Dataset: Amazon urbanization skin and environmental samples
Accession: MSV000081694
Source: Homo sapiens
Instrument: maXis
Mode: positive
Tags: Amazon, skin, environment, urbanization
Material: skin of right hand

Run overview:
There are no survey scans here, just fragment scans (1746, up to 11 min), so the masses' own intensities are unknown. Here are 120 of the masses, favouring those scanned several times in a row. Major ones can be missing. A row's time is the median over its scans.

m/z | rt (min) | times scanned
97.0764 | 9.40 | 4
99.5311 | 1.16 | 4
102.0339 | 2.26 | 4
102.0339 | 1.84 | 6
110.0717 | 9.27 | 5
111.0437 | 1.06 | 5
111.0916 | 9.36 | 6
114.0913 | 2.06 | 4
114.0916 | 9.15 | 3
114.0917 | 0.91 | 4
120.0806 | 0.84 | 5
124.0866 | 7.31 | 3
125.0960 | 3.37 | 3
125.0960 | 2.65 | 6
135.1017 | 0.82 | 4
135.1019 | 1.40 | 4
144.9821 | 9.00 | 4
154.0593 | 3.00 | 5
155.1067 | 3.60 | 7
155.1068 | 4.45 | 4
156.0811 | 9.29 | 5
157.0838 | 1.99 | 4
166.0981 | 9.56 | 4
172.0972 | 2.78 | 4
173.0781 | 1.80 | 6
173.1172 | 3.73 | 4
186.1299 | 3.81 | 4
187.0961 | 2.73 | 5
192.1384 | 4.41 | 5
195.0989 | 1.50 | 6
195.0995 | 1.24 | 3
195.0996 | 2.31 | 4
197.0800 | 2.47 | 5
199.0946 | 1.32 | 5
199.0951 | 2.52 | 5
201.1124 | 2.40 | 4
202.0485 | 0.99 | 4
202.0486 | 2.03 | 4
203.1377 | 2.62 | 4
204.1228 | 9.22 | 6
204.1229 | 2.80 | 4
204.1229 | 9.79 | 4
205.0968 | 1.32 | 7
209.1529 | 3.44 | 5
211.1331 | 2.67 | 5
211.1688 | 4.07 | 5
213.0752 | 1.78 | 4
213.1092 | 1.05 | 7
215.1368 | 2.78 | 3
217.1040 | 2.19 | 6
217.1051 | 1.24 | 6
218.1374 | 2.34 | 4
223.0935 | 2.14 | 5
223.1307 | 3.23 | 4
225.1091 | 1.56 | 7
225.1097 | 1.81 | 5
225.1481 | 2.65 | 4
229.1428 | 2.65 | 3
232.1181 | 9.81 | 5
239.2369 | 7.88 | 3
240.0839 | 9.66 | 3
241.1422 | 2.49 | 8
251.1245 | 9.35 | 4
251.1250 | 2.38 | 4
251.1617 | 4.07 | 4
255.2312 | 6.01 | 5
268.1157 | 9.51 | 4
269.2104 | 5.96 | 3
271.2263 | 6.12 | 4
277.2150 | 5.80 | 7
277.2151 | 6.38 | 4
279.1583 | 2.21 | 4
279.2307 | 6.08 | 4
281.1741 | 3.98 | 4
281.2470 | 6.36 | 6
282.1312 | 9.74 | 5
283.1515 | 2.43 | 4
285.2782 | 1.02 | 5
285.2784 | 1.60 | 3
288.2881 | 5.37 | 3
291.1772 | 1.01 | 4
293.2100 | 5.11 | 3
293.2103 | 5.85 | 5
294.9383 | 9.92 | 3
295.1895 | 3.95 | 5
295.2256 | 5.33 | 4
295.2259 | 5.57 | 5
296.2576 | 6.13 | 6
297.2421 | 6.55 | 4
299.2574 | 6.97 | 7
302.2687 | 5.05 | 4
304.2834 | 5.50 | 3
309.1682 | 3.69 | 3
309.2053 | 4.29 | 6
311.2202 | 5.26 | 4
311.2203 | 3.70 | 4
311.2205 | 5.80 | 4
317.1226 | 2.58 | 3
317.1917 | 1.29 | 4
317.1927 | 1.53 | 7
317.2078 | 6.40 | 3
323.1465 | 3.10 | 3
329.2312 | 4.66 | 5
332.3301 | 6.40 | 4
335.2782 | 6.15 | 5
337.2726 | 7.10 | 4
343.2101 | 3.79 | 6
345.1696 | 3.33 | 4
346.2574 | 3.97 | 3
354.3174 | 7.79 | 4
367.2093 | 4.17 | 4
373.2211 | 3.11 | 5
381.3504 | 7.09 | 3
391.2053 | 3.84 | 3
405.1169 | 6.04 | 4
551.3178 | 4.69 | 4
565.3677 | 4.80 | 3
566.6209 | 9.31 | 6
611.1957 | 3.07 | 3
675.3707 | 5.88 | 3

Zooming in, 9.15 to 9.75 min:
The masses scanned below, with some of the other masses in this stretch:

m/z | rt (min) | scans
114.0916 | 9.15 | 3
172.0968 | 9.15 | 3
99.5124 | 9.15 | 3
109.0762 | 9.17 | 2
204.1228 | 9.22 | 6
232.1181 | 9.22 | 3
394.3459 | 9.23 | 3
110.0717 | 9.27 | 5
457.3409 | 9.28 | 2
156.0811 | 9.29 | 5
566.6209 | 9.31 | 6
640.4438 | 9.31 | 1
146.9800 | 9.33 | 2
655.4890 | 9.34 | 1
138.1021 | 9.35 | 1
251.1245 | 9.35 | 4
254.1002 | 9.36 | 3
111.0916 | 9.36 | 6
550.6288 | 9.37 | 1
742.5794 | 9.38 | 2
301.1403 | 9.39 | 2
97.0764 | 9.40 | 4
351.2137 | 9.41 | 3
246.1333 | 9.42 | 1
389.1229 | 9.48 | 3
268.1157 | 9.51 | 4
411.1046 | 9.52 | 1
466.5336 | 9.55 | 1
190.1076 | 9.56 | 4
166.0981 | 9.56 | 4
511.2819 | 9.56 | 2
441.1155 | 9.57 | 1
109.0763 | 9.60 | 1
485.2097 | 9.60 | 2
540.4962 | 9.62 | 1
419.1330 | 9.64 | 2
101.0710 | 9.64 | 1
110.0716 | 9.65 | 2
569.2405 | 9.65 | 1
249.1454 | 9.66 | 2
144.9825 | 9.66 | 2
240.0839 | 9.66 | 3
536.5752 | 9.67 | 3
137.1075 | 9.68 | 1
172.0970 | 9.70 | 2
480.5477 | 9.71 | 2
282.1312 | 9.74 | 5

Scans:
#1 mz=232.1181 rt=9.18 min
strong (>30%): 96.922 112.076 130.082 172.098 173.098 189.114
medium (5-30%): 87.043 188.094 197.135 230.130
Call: C10H18NO5+; most likely C10H17NO5 as [M+H]+. No structure assigned. Much of the strong signal is not assigned to this ion.

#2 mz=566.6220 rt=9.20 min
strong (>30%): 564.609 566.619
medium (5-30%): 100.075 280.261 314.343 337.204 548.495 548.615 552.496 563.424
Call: Formula candidates: C38H80NO+ 0.26. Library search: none.

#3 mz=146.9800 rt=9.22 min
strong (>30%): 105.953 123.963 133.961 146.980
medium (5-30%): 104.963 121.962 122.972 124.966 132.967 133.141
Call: Likely inorganic or metal-containing ion. (p = 0.80)

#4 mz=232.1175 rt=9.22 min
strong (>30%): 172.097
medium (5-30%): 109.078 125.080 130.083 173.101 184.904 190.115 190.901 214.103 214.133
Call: Tentative composition C10H18NO5+.

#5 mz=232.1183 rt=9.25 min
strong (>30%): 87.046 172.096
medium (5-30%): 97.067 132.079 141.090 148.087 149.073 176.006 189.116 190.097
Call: Tentative composition C10H18NO5+. (p = 0.79).
Assigned peaks: 141.090 C8H13O2+ loss of C2H5NO3; 172.096 C8H14NO3+ loss of C2H4O2
Chance of each structure for C10H17NO5 [M+H]+: 2-[acetyl(2-acetyloxyethyl)amino]ethyl acetate, CC(=O)OCCN(CCOC(C)=O)C(C)=O: 0.38; not listed: 0.62

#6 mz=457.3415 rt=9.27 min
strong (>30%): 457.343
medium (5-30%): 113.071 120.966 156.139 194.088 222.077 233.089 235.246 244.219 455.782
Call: Tentative composition C24H51NaO4P+. A better scan would help confirm this. Much of the strong signal is not assigned to this ion.

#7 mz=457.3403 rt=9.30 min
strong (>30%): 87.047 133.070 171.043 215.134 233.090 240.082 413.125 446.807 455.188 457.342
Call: Tentative composition C24H51NaO4P+. A better scan would help confirm this. Much of the strong signal is not assigned to this ion.

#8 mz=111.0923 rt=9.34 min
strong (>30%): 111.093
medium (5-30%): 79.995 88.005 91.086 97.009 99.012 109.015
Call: Tentative composition C6H11N2+. A better scan would help confirm this.

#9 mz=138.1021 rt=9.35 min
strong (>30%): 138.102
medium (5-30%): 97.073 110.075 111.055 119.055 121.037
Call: Tentative composition C7H12N3+.

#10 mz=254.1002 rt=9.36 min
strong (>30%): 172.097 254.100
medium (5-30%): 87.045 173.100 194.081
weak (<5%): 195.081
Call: C10H17NNaO5+; most likely C10H17NO5 as [M+Na]+. No structure assigned. (p = 0.85). Class: Carboxylic acids and derivatives. A better scan would help confirm this.
Assigned peaks: 172.097 C8H14NO3+ loss of C2H3NaO2; 194.081 C10H12NO3+; 254.100 precursor
Chance of each structure for C10H17NO5 [M+Na]+: 2-[acetyl(2-acetyloxyethyl)amino]ethyl acetate, CC(=O)OCCN(CCOC(C)=O)C(C)=O: 0.34; (2-acetamido-3-acetyloxybutyl) acetate, CC(=O)NC(COC(C)=O)C(C)OC(C)=O: 0.03; not listed: 0.63

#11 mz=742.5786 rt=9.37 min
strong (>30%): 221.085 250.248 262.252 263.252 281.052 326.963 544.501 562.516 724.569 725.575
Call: Losses from the precursor: H2O to 724.569, C6H12O6 to 562.516. No confident formula. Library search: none.

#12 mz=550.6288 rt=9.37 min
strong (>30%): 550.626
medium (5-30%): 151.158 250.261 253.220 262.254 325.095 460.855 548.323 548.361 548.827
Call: Tentative composition C38H80N+.

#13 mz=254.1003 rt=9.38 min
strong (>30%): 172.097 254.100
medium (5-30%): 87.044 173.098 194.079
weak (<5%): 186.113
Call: [M+Na]+ of C10H17NO5; best candidate, uncertain: 2-[acetyl(2-acetyloxyethyl)amino]ethyl acetate, CC(=O)OCCN(CCOC(C)=O)C(C)=O. (p = 0.55). Class: Carboxylic acids and derivatives.
Assigned peaks: 87.044 C4H7O2+; 172.097 C8H14NO3+ loss of C2H3NaO2; 194.079 C8H13NNaO3+ loss of C2H4O2; 254.100 precursor
Chance of each structure for C10H17NO5 [M+Na]+: 2-[acetyl(2-acetyloxyethyl)amino]ethyl acetate, CC(=O)OCCN(CCOC(C)=O)C(C)=O: 0.55; not listed: 0.45

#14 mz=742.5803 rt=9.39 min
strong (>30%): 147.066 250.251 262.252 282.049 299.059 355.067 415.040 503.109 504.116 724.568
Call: Losses from the precursor: H2O to 724.568. No confident formula. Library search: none.

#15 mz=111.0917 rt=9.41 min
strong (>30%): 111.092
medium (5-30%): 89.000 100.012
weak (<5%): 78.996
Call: Tentative composition C6H11N2+.

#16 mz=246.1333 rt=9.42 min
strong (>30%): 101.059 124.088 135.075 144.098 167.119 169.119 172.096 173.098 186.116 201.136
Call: Tentative composition C11H20NO5+.

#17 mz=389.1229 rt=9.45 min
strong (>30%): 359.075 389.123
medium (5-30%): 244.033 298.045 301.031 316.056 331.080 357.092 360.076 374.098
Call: C20H21O8+; most likely C20H20O8 as [M+H]+. No structure assigned. (p = 0.82). Class: Flavonoids.
Assigned peaks: 316.056 C16H12O7+•; 331.080 C17H15O7+ loss of C3H6O; 359.075 C18H15O8+ loss of C2H6; 374.098 C19H18O8+•; 389.123 precursor

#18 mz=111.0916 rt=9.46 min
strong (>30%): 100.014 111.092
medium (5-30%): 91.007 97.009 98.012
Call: Tentative composition C6H11N2+.

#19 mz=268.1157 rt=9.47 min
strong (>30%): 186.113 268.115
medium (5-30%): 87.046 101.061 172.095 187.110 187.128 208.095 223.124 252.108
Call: C11H19NNaO5+; most likely C11H19NO5 as [M+Na]+. No structure assigned. (p = 0.90). Class: Carboxylic acids and derivatives. A better scan would help confirm this.
Assigned peaks: 172.095 C6H15NNaO3+ loss of C5H4O2; 186.113 C9H16NO3+ loss of C2H3NaO2; 208.095 C9H15NNaO3+ loss of C2H4O2; 268.115 precursor
Chance of each structure for C11H19NO5 [M+Na]+: CCC(=O)OCCN(CCOC(C)=O)C(C)=O (in silico): 0.10; 2-[formyl(2-propanoyloxyethyl)amino]ethyl propanoate, CCC(=O)OCCN(C=O)CCOC(=O)CC: 0.08; not listed: 0.82

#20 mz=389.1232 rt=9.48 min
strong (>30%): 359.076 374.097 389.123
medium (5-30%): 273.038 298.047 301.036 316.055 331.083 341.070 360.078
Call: C20H21O8+; most likely C20H20O8 as [M+H]+. No structure assigned. (p = 0.93). Class: Flavonoids.
Assigned peaks: 273.038 C14H9O6+; 298.047 C16H10O6+•; 301.036 C15H9O7+ loss of C5H12O; 331.083 C17H15O7+ loss of C3H6O; 359.076 C18H15O8+ loss of C2H6; 374.097 C19H18O8+•; 389.123 precursor
Chance of each structure for C20H20O8 [M+H]+: Myricetin 3,7,3',4',5'-O-Methylether, COc1cc(O)c2c(=O)c(OC)c(-c3cc(OC)c(OC)c(OC)c3)oc2c1: 0.09; 4'-hydroxy-3',5,6,7,8-pentamethoxyflavone, COc1cc(-c2cc(=O)c3c(OC)c(OC)c(OC)c(OC)c3o2)ccc1O: 0.04; 5-Hydroxyauranetin, COc1ccc(-c2oc3c(OC)c(OC)c(OC)c(O)c3c(=O)c2OC)cc1: 0.03; not listed: 0.84

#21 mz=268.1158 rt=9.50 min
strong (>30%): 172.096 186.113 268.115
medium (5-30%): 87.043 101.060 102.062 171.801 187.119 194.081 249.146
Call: C11H19NNaO5+; most likely C11H19NO5 as [M+Na]+. No structure assigned. (p = 0.90). Class: Carboxylic acids and derivatives. A better scan would help confirm this.
Assigned peaks: 101.060 C5H9O2+; 172.096 C8H14NO3+ loss of C3H5NaO2; 186.113 C9H16NO3+ loss of C2H3NaO2; 194.081 C10H12NO3+; 268.115 precursor
Chance of each structure for C11H19NO5 [M+Na]+: CCC(=O)OCCN(CCOC(C)=O)C(C)=O (in silico): 0.10; 2-[formyl(2-propanoyloxyethyl)amino]ethyl propanoate, CCC(=O)OCCN(C=O)CCOC(=O)CC: 0.08; not listed: 0.82

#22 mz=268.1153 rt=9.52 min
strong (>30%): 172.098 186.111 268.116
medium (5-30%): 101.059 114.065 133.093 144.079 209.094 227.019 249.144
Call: Tentative composition C11H19NNaO5+. (p = 0.57).
Assigned peaks: 101.059 C5H9O2+; 144.079 C8H11NNa+; 172.098 C8H14NO3+ loss of C3H5NaO2; 268.116 precursor
Chance of each structure for C11H19NO5 [M+Na]+: CC(=O)OCCCN(CCOC(C)=O)C(C)=O (in silico): 0.11; CC(=O)OCCN1CCC(O)C1COC(C)=O: 0.03; not listed: 0.86

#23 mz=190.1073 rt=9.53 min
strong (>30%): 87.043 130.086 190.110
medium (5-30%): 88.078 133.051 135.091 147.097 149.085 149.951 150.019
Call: Losses from the precursor: C2H4O2 to 130.086. Formula candidates: C8H16NO4+ 0.81. The first would be C8H15NO4 as [M+H]+. If C8H16NO4+: fragments: 130.086 C6H12NO2+, 87.043 C4H7O2+. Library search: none.

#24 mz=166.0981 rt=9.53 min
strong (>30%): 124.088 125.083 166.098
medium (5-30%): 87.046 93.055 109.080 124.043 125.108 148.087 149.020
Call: The ion is C8H12N3O+. A better scan would help confirm this.

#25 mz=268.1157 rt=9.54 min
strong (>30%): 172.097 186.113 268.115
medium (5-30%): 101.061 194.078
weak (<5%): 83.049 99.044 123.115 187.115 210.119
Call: C11H19NNaO5+; most likely C11H19NO5 as [M+Na]+. No structure assigned. (p = 0.92). Class: Carboxylic acids and derivatives.
Assigned peaks: 83.049 C5H7O+; 99.044 C5H7O2+; 101.061 C5H9O2+; 172.097 C8H14NO3+ loss of C3H5NaO2; 186.113 C9H16NO3+ loss of C2H3NaO2; 194.078 C8H13NNaO3+ loss of C3H6O2; 268.115 precursor
Chance of each structure for C11H19NO5 [M+Na]+: CCC(=O)OCCN(CCOC(C)=O)C(C)=O (in silico): 0.11; 2-[formyl(2-propanoyloxyethyl)amino]ethyl propanoate, CCC(=O)OCCN(C=O)CCOC(=O)CC: 0.09; not listed: 0.80

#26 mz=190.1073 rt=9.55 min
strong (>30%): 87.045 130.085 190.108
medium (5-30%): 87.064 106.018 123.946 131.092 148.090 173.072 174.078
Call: Tentative composition C8H16NO4+.

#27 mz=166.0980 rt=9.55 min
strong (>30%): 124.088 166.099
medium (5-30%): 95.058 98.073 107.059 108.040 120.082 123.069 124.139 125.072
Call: Losses from the precursor: C2H2O to 124.088. By mass alone: 125.072 C6H9N2O+, 120.082 C8H10N+. Commonly read as 120.082 (phenylalanine immonium), though other structures fit. Formula candidates: C8H12N3O+ 0.43. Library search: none.

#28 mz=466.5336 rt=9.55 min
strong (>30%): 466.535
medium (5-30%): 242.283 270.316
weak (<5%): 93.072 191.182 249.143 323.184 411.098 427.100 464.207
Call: The ion is C32H68N+.

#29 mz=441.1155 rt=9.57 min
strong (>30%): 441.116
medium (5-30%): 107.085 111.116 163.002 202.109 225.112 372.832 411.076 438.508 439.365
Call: Tentative composition C21H22NaO9+.

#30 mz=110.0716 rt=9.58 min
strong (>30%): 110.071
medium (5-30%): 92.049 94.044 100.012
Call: Tentative composition C5H8N3+.

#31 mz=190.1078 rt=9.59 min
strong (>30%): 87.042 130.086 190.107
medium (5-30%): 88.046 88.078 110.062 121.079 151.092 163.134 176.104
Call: The ion is C8H16NO4+.

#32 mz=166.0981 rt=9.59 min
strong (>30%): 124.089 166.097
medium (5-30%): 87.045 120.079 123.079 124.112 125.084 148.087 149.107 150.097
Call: C8H12N3O+; most likely C8H11N3O as [M+H]+. No structure assigned.

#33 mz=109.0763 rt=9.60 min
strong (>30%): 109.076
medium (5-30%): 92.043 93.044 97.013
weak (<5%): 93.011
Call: Tentative composition C6H9N2+.

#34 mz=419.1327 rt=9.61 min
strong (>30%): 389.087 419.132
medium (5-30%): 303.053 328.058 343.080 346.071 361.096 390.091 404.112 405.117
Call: C21H23O9+; most likely C21H22O9 as [M+H]+. No structure assigned.

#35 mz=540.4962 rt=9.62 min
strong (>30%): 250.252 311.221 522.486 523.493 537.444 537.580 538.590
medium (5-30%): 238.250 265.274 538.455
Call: Tentative composition C33H66NO4+. Much of the strong signal is not assigned to this ion.

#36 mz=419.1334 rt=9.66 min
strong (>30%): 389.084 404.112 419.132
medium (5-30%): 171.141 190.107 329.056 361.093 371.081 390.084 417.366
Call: C21H23O9+; most likely C21H22O9 as [M+H]+. No structure assigned.

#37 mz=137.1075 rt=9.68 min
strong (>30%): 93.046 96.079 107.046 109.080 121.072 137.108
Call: Tentative composition C8H13N2+.

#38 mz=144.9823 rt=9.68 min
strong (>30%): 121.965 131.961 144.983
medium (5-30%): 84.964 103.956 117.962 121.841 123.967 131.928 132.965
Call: Likely inorganic or metal-containing ion. (p = 0.80)

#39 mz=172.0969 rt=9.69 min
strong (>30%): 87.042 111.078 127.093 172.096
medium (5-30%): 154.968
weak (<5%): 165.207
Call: Tentative composition C8H14NO3+. A better scan would help confirm this.

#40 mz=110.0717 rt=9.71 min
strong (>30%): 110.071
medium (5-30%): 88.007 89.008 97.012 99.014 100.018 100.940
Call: Tentative composition C5H8N3+. This spectrum alone may not be enough to confirm it.

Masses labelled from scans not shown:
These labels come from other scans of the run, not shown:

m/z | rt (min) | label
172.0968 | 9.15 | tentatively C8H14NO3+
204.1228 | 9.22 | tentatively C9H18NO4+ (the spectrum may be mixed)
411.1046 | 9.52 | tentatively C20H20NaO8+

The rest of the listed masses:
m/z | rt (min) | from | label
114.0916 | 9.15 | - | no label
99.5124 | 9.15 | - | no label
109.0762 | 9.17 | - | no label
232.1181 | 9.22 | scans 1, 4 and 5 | probably C10H17NO5 [M+H]+ (the spectrum may be mixed)
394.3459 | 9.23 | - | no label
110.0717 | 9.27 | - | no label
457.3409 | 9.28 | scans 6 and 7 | tentatively C24H51NaO4P+ (the spectrum may be mixed)
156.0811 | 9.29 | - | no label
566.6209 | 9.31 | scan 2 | no label
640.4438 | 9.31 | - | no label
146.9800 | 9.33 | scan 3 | probably an inorganic or metal-containing ion
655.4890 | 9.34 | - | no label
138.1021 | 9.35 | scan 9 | tentatively C7H12N3+
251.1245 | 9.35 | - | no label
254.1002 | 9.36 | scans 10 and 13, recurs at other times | tentatively 2-[acetyl(2-acetyloxyethyl)amino]ethyl acetate, C10H17NO5 [M+Na]+, usually a lab contaminant (perhaps background, or a peak's tail)
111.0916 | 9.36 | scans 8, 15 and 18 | tentatively C6H11N2+
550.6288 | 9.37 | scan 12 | tentatively C38H80N+
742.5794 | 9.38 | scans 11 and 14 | no label
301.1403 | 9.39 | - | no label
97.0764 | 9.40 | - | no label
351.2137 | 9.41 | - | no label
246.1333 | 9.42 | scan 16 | tentatively C11H20NO5+
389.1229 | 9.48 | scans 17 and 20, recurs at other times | probably C20H20O8 [M+H]+ (perhaps background, or a peak's tail)
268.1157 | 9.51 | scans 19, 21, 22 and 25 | probably C11H19NO5 [M+Na]+
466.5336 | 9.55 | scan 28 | probably C32H68N+
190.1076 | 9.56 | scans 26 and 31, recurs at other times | tentatively C8H16NO4+ (perhaps background, or a peak's tail)
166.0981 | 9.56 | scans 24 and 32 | probably C8H11N3O [M+H]+
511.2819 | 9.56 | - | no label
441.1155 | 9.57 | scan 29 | tentatively C21H22NaO9+
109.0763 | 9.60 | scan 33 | tentatively C6H9N2+
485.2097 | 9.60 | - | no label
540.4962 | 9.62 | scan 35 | tentatively C33H66NO4+ (the spectrum may be mixed)
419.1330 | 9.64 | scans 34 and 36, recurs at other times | probably C21H22O9 [M+H]+ (perhaps background, or a peak's tail)
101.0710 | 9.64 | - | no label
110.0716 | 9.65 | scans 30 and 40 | tentatively C5H8N3+
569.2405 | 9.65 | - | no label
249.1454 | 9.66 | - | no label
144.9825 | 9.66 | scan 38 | probably an inorganic or metal-containing ion
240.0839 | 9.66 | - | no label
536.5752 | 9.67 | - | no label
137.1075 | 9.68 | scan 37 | tentatively C8H13N2+
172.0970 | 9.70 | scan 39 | tentatively C8H14NO3+
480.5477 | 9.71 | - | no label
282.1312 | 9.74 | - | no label